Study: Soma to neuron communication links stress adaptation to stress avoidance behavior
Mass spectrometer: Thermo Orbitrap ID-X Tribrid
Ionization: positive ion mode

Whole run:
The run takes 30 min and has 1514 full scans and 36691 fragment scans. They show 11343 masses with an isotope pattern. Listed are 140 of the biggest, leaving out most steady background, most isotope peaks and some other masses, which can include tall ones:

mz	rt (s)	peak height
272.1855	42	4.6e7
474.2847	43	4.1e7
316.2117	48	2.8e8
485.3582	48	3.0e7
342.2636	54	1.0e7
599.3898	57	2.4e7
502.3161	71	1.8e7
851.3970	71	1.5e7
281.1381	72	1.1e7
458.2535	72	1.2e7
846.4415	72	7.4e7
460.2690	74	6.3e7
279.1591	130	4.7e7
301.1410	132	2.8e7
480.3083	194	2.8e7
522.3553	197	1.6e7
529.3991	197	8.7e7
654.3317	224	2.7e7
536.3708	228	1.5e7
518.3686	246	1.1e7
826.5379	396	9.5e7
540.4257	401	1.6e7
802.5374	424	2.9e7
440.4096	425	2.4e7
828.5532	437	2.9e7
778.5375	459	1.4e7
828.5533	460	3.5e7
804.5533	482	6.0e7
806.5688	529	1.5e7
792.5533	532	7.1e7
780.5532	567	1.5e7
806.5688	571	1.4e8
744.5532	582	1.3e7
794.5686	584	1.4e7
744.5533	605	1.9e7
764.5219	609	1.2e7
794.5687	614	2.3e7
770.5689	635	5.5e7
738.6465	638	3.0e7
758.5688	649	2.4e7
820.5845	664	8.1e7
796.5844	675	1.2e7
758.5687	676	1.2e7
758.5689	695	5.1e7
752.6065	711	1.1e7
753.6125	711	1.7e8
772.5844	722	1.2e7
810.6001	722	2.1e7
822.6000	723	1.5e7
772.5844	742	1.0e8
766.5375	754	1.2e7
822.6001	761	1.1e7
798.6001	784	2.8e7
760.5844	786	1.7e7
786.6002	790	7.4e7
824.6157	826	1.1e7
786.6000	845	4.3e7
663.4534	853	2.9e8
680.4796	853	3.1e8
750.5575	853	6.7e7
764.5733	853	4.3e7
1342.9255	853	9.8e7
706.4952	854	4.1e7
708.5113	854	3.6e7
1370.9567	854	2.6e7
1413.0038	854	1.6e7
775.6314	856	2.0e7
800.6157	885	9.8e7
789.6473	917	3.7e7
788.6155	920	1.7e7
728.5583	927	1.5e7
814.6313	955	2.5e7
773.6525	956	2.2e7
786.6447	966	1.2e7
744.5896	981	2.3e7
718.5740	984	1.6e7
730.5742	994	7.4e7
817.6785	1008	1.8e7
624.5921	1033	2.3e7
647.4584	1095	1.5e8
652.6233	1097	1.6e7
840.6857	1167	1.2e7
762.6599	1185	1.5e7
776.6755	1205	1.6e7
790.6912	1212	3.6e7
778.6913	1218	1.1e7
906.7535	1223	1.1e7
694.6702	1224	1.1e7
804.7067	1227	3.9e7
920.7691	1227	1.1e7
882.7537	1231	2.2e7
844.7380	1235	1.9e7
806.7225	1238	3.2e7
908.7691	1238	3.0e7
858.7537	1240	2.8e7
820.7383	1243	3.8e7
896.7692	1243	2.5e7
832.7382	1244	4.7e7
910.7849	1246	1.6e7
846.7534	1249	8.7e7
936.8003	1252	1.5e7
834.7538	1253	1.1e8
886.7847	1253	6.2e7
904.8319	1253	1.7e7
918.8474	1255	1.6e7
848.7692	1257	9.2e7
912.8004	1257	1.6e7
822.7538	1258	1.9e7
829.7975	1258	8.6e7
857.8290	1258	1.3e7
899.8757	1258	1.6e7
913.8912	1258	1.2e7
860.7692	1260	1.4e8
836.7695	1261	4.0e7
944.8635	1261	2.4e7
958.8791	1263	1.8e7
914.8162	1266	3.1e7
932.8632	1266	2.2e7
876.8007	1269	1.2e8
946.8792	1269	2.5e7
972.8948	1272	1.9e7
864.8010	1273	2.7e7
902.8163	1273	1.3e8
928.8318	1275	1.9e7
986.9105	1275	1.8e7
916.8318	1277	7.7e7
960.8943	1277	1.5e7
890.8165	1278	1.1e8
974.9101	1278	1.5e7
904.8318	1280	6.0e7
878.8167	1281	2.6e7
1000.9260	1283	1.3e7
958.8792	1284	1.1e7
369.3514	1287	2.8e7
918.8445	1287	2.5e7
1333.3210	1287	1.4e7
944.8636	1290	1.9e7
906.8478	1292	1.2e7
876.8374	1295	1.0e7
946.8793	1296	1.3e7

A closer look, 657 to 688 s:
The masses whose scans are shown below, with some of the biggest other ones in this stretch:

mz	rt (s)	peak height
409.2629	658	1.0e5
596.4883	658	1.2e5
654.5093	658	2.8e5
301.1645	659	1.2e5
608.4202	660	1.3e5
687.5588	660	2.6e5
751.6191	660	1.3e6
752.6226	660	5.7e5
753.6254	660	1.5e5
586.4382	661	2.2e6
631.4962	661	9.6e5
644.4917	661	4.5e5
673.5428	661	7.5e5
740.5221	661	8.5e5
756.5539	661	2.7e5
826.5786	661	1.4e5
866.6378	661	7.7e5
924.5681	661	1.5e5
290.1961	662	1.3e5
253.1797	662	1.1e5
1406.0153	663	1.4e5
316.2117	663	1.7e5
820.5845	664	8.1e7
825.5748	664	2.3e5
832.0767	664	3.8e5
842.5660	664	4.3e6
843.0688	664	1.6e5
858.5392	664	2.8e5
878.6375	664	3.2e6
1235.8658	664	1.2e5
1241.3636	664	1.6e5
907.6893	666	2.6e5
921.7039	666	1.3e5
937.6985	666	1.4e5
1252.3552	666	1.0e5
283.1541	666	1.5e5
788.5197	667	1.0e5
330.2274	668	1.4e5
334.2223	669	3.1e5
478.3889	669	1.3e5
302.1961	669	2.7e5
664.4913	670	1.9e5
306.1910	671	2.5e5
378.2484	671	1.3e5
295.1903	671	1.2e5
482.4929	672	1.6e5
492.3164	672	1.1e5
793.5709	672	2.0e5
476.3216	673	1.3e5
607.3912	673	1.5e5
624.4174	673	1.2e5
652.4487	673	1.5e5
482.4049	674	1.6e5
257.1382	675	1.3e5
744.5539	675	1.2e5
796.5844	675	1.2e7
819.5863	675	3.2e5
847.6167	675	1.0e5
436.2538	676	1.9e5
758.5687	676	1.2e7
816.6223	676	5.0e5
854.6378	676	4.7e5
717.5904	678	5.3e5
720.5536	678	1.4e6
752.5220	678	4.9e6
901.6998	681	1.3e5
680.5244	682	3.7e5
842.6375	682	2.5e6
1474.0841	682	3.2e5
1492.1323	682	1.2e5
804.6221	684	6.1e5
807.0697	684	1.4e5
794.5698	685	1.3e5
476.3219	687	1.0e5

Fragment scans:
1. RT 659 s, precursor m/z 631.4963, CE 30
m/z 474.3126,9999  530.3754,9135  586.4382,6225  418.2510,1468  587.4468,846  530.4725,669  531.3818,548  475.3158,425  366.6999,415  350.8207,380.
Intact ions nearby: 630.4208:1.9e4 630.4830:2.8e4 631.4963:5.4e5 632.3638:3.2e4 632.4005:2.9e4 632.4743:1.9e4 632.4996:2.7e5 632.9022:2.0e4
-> Losses from the precursor: C2H7N to 586.4382. Formula candidates: C38H68N2O3P+, score 0.13.

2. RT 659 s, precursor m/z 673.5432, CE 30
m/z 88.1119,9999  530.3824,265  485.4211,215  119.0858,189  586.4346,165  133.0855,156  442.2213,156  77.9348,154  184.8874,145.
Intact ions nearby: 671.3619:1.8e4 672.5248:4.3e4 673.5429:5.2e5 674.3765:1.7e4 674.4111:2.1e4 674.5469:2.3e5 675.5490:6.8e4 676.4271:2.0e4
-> By mass alone: 88.1119 C5H14N+. Formula candidates: C41H74N2O3P+, score 0.26.

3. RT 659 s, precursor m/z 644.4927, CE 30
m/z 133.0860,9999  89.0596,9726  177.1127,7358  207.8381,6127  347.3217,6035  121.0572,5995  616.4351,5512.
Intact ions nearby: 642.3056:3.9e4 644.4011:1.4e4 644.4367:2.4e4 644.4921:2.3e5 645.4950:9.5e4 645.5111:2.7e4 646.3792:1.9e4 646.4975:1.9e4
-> Best ion formula, uncertain: C32H70NO11+. A better scan would help confirm this.
Possible structures for C32H66O11 [M+NH4]+ (probability): CCCCCCCCCCCCOCCOCCOCCOCCOCCOCCOCCOCCOCCOCCO (0.22); something else (0.78)
Annotated peaks: m/z 89.0596 C4H9O2+; m/z 133.0860 C6H13O3+; m/z 177.1127 C8H17O4+

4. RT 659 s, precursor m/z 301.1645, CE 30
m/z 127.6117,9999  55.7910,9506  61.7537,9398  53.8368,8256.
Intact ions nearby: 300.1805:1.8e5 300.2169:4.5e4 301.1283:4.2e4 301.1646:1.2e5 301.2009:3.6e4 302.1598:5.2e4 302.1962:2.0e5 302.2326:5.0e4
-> Best ion formula, uncertain: C15H25O6+. Another ion of the same compound would help confirm this. Much of the strong signal is not assigned to this ion.

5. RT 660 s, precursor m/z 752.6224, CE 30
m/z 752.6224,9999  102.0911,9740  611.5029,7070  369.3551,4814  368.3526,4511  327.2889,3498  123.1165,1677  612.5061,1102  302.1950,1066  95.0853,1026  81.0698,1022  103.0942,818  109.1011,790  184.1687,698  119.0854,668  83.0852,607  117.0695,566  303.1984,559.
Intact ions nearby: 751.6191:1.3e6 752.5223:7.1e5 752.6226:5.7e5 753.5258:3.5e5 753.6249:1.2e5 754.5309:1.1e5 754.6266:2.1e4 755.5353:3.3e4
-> By mass alone: 123.1165 C9H15+, 119.0854 C9H11+, 117.0695 C9H9+, 109.1011 C8H13+, 102.0911 C5H12NO+, 95.0853 C7H11+, 83.0852 C6H11+, 81.0698 C6H9+. The spectrum may be mixed.

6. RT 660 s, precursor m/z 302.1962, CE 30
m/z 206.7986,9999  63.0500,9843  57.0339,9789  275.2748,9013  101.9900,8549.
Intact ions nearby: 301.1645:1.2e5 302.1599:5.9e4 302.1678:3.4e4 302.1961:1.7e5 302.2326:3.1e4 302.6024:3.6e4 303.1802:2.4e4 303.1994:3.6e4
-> Best ion formula, uncertain: C15H28NO5+. A better scan would help confirm this. Much of the strong signal is not assigned to this ion.

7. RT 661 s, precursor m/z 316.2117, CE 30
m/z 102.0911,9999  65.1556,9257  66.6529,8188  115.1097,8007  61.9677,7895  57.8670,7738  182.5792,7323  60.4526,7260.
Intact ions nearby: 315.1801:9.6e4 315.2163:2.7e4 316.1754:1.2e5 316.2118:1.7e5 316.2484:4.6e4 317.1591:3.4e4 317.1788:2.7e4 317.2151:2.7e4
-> Best ion formula, uncertain: C16H30NO5+. Much of the strong signal is not assigned to this ion. The spectrum may be mixed.

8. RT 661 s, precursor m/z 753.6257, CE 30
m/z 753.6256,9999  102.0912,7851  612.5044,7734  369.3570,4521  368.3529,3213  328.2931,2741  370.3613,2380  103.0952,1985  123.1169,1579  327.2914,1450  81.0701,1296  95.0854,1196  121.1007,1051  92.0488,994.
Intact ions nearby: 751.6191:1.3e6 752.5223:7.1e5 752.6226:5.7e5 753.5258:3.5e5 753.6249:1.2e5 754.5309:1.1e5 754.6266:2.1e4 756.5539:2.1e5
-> By mass alone: 123.1169 C9H15+, 121.1007 C9H13+, 102.0912 C5H12NO+, 95.0854 C7H11+, 81.0701 C6H9+. The spectrum may be mixed.

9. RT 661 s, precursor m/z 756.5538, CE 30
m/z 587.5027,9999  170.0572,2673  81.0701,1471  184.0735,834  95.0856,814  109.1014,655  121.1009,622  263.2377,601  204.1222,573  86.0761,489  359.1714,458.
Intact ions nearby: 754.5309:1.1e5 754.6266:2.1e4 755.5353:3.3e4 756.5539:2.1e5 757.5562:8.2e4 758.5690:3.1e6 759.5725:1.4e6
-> Likely formula C42H78NO8P ([M+H]+, ion C42H79NO8P+). Likely class: Glycerophospholipids.
Possible structures for C42H78NO8P [M+H]+ (probability): PE-NMe2(15:0/20:3(5Z,8Z,11Z)), CCCCCCCCC=CCC=CCC=CCCCC(=O)OC(COC(=O)CCCCCCCCCCCCCC)COP(=O)(O)OCCN(C)C (0.10); PE-NMe2(20:3(5Z,8Z,11Z)/15:0), CCCCCCCCC=CCC=CCC=CCCCC(=O)OCC(COP(=O)(O)OCCN(C)C)OC(=O)CCCCCCCCCCCCCC (0.06); CCCCCC=CCC=CCCCCCCCC(=O)OCC(COP(=O)(O)OCCN(C)C)OC(=O)CCCCCCCC=CCCCCCCC (in silico) (0.03); something else (0.81)
Annotated peaks: m/z 81.0701 C6H9+; m/z 95.0856 C7H11+; m/z 109.1014 C8H13+; m/z 121.1009 C9H13+; m/z 170.0572 C4H13NO4P+; m/z 184.0735 C5H15NO4P+; m/z 204.1222 C9H18NO4+; m/z 587.5027 C38H67O4+

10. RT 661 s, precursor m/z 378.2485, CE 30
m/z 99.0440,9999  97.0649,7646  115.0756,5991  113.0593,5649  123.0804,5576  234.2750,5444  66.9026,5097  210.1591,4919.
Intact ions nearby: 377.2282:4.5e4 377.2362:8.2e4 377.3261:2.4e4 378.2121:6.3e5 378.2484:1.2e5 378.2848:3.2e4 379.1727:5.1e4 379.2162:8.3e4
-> Best ion formula, uncertain: C18H36NO7+. The spectrum may be mixed.
Annotated peaks: m/z 97.0649 C6H9O+; m/z 99.0440 C5H7O2+; m/z 113.0593 C6H9O2+; m/z 115.0756 C6H11O2+; m/z 123.0804 C8H11O+

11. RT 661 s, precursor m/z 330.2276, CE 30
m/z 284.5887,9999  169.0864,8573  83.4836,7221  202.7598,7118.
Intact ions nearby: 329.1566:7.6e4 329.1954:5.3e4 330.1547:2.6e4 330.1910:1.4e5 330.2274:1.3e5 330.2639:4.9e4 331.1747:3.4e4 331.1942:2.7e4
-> Best ion formula, uncertain: C17H32NO5+. A better scan would help confirm this. Much of the strong signal is not assigned to this ion. The spectrum may be mixed.

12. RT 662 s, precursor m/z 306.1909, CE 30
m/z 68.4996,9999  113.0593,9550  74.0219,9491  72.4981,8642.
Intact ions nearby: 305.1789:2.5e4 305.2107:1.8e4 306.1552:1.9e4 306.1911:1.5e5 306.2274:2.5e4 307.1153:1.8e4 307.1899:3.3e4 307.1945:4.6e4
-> Composition C14H28NO6+; not identified further. Another ion of the same compound would help confirm this. Much of the strong signal is not assigned to this ion.

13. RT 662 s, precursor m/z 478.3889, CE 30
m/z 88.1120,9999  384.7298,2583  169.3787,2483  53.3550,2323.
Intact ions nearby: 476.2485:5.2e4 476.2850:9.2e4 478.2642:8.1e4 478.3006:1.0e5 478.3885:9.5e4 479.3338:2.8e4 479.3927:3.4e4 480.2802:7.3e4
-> Best ion formula, uncertain: C29H52NO4+. Likely class: Steroids and steroid derivatives. A better scan would help confirm this. The spectrum may be mixed.
Annotated peaks: m/z 88.1120 C5H14N+

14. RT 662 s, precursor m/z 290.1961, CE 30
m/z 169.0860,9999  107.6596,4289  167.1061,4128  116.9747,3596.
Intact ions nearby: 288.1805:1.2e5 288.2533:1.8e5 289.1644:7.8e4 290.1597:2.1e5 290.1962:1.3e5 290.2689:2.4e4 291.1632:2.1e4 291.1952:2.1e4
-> Best ion formula, uncertain: C14H28NO5+. A better scan would help confirm this. Much of the strong signal is not assigned to this ion. The spectrum may be mixed.

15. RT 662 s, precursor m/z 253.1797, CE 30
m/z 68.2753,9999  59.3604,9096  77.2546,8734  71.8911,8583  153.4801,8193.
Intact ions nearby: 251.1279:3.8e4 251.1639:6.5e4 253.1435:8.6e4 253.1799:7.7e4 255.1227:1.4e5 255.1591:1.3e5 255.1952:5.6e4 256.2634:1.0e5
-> Composition C15H25O3+; not identified further. A better scan would help confirm this. Much of the strong signal is not assigned to this ion. The spectrum may be mixed.

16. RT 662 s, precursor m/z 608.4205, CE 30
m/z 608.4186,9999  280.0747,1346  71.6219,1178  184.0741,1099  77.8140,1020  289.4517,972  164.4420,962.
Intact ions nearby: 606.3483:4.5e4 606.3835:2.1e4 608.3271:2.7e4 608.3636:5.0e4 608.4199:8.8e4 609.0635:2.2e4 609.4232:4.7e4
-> Best ion formula, uncertain: C36H60NNaO3P+. Another ion of the same compound would help confirm this. The spectrum may be mixed.

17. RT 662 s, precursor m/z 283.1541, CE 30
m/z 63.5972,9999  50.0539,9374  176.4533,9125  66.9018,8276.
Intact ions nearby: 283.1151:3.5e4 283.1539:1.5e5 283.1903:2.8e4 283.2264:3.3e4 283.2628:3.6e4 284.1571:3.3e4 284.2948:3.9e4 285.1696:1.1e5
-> Best ion formula, uncertain: C15H23O5+. A better scan would help confirm this. Much of the strong signal is not assigned to this ion.

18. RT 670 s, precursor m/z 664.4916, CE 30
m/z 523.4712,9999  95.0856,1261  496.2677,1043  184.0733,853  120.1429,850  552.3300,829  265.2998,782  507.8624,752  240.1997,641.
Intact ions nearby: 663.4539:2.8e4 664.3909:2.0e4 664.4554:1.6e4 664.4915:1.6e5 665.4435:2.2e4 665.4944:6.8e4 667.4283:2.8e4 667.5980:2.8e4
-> Composition C35H71NO8P+; not identified further. Likely class: Glycerophospholipids.
Annotated peaks: m/z 95.0856 C7H11+; m/z 184.0733 C5H15NO4P+; m/z 523.4712 C33H63O4+

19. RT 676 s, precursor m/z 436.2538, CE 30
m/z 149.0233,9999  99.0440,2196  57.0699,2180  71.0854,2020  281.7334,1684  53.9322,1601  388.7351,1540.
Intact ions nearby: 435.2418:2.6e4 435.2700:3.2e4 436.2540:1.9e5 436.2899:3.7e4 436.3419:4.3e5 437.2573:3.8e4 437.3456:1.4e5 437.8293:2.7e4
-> By mass alone: 99.0440 C5H7O2+, 71.0854 C5H11+, 57.0699 C4H9+. The spectrum may be mixed.

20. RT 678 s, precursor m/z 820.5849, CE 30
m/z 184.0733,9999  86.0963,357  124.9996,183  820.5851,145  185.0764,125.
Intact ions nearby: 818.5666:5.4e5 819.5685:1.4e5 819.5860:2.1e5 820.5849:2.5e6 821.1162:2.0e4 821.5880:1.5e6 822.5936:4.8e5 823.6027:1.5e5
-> Likely formula C47H82NO8P ([M+H]+, ion C47H83NO8P+). Likely class: Glycerophospholipids.
Annotated peaks: m/z 184.0733 C5H15NO4P+; m/z 820.5851 C47H83NO8P+ precursor

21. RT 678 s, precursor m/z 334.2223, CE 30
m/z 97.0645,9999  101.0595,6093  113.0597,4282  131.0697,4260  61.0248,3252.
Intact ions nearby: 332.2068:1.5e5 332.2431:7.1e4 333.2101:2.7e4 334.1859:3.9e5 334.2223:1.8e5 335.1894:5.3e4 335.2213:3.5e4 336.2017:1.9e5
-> Composition C16H32NO6+; not identified further.
Annotated peaks: m/z 97.0645 C6H9O+; m/z 101.0595 C5H9O2+; m/z 113.0597 C6H9O2+; m/z 131.0697 C6H11O3+

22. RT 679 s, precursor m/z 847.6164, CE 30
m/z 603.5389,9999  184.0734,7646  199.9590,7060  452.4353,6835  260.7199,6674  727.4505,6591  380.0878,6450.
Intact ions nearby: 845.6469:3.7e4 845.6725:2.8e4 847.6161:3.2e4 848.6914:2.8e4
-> Best ion formula, uncertain: C45H88N2O10P+.

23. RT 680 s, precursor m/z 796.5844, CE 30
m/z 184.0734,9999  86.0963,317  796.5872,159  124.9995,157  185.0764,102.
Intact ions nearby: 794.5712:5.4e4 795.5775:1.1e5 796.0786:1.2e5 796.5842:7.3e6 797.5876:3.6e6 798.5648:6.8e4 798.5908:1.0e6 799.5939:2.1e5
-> Best ion formula, uncertain: C45H83NO8P+.
Annotated peaks: m/z 184.0734 C5H15NO4P+; m/z 796.5872 C45H83NO8P+ precursor

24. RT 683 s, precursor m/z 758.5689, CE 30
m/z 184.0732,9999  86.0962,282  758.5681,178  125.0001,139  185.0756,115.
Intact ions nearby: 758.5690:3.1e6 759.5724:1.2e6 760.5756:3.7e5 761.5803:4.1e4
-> Lipid PC 34:2 (C42H80NO8P, [M+H]+); chains and positions are not fixed.
Annotated peaks: m/z 184.0732 C5H15NO4P+; m/z 758.5681 C42H81NO8P+ precursor

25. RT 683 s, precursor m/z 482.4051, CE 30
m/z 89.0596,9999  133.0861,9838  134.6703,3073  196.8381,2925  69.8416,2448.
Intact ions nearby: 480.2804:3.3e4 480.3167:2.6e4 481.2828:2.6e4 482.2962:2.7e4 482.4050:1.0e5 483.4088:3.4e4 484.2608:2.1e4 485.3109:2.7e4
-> Likely formula C25H52O7 ([M+NH4]+, ion C25H56NO7+). Likely class: Organooxygen compounds. A better scan would help confirm this.

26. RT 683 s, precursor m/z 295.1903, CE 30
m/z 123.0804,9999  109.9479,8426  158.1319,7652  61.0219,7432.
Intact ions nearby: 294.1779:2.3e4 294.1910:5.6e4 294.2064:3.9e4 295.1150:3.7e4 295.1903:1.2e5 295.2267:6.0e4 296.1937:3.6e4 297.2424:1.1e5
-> Best ion formula, uncertain: C17H27O4+. A better scan would help confirm this. Much of the strong signal is not assigned to this ion.

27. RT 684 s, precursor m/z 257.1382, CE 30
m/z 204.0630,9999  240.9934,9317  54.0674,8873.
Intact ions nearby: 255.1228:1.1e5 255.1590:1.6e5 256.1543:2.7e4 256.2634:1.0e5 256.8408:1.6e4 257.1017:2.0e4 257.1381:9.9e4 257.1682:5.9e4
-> Best ion formula, uncertain: C13H21O5+. Another ion of the same compound would help confirm this.

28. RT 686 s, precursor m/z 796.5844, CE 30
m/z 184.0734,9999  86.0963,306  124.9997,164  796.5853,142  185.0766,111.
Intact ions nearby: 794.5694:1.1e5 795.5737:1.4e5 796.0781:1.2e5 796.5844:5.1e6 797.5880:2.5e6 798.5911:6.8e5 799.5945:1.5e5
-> Best ion formula, uncertain: C45H83NO8P+.
Annotated peaks: m/z 184.0734 C5H15NO4P+; m/z 796.5853 C45H83NO8P+ precursor

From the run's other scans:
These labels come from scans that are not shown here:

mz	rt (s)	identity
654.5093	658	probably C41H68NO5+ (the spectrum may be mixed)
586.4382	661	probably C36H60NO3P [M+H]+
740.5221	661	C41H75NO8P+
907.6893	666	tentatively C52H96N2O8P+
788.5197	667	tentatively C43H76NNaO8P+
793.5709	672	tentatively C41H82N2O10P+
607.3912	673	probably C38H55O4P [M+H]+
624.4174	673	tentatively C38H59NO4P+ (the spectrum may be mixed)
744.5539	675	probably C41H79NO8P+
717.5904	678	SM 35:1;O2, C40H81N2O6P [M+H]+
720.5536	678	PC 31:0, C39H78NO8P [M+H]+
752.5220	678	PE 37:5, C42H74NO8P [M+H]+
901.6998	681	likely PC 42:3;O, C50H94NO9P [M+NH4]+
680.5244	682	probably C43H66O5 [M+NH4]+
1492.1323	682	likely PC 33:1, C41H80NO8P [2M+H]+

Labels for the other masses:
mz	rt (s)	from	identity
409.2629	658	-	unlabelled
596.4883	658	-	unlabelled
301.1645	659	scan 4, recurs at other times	tentatively C15H25O6+ (the spectrum may be mixed) (perhaps background, or a peak's tail)
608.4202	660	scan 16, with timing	probably [M+Na]+ of the molecule that gives 586.4382 (C36H60NO3P)
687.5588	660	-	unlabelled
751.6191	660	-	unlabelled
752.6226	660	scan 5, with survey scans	probably an isotope peak of 751.6191
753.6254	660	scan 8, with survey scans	probably an isotope peak of 751.6191
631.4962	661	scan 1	unlabelled
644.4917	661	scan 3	tentatively C32H70NO11+
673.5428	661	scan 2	unlabelled
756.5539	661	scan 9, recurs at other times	probably C42H78NO8P [M+H]+ (perhaps background, or a peak's tail)
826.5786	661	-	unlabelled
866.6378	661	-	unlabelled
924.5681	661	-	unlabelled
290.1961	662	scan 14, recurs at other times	tentatively C14H28NO5+ (the spectrum may be mixed) (perhaps background, or a peak's tail)
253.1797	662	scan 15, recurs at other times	probably C15H25O3+ (the spectrum may be mixed) (perhaps background, or a peak's tail)
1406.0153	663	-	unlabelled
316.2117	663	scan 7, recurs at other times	tentatively C16H30NO5+ (the spectrum may be mixed) (perhaps background, or a peak's tail)
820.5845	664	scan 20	probably C47H82NO8P [M+H]+
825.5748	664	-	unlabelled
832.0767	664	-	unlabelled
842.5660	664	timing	probably [M+Na]+ of the molecule that gives 820.5845 (C47H82NO8P)
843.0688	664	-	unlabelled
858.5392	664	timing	probably [M+K]+ of the molecule that gives 820.5845 (C47H82NO8P)
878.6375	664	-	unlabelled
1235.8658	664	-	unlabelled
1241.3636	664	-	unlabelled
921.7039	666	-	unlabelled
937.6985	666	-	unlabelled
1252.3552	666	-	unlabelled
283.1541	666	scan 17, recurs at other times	tentatively C15H23O5+ (the spectrum may be mixed) (perhaps background, or a peak's tail)
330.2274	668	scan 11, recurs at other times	tentatively C17H32NO5+ (the spectrum may be mixed) (perhaps background, or a peak's tail)
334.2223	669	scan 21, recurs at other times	C16H32NO6+ (perhaps background, or a peak's tail)
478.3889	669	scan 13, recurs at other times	tentatively C29H52NO4+ (the spectrum may be mixed) (perhaps background, or a peak's tail)
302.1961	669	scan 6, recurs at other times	tentatively C15H28NO5+ (the spectrum may be mixed) (perhaps background, or a peak's tail)
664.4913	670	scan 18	C35H71NO8P+
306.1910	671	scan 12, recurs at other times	probably C14H28NO6+ (the spectrum may be mixed) (perhaps background, or a peak's tail)
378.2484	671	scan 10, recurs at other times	tentatively C18H36NO7+ (the spectrum may be mixed) (perhaps background, or a peak's tail)
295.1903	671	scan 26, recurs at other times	tentatively C17H27O4+ (the spectrum may be mixed) (perhaps background, or a peak's tail)
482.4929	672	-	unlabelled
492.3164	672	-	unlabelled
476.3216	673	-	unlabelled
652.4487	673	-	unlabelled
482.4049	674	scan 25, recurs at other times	probably C25H52O7 [M+NH4]+ (perhaps background, or a peak's tail)
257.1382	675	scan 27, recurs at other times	tentatively C13H21O5+ (perhaps background, or a peak's tail)
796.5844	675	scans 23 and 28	tentatively C45H83NO8P+
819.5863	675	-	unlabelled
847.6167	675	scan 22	tentatively C45H88N2O10P+
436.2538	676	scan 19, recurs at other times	unlabelled (perhaps background, or a peak's tail)
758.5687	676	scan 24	PC 34:2, C42H80NO8P [M+H]+
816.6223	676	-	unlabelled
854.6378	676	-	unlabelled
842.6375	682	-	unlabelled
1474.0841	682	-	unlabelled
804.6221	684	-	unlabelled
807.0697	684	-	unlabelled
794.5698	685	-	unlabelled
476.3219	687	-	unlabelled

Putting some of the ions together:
- At 661 s, 2 masses probably come from one molecule, C36H60NO3P: 586.4382 [M+H]+ and 608.4202 [M+Na]+.
- At 664 s, 3 masses probably come from one molecule, C47H82NO8P: 820.5845 [M+H]+, 842.5660 [M+Na]+ and 858.5392 [M+K]+.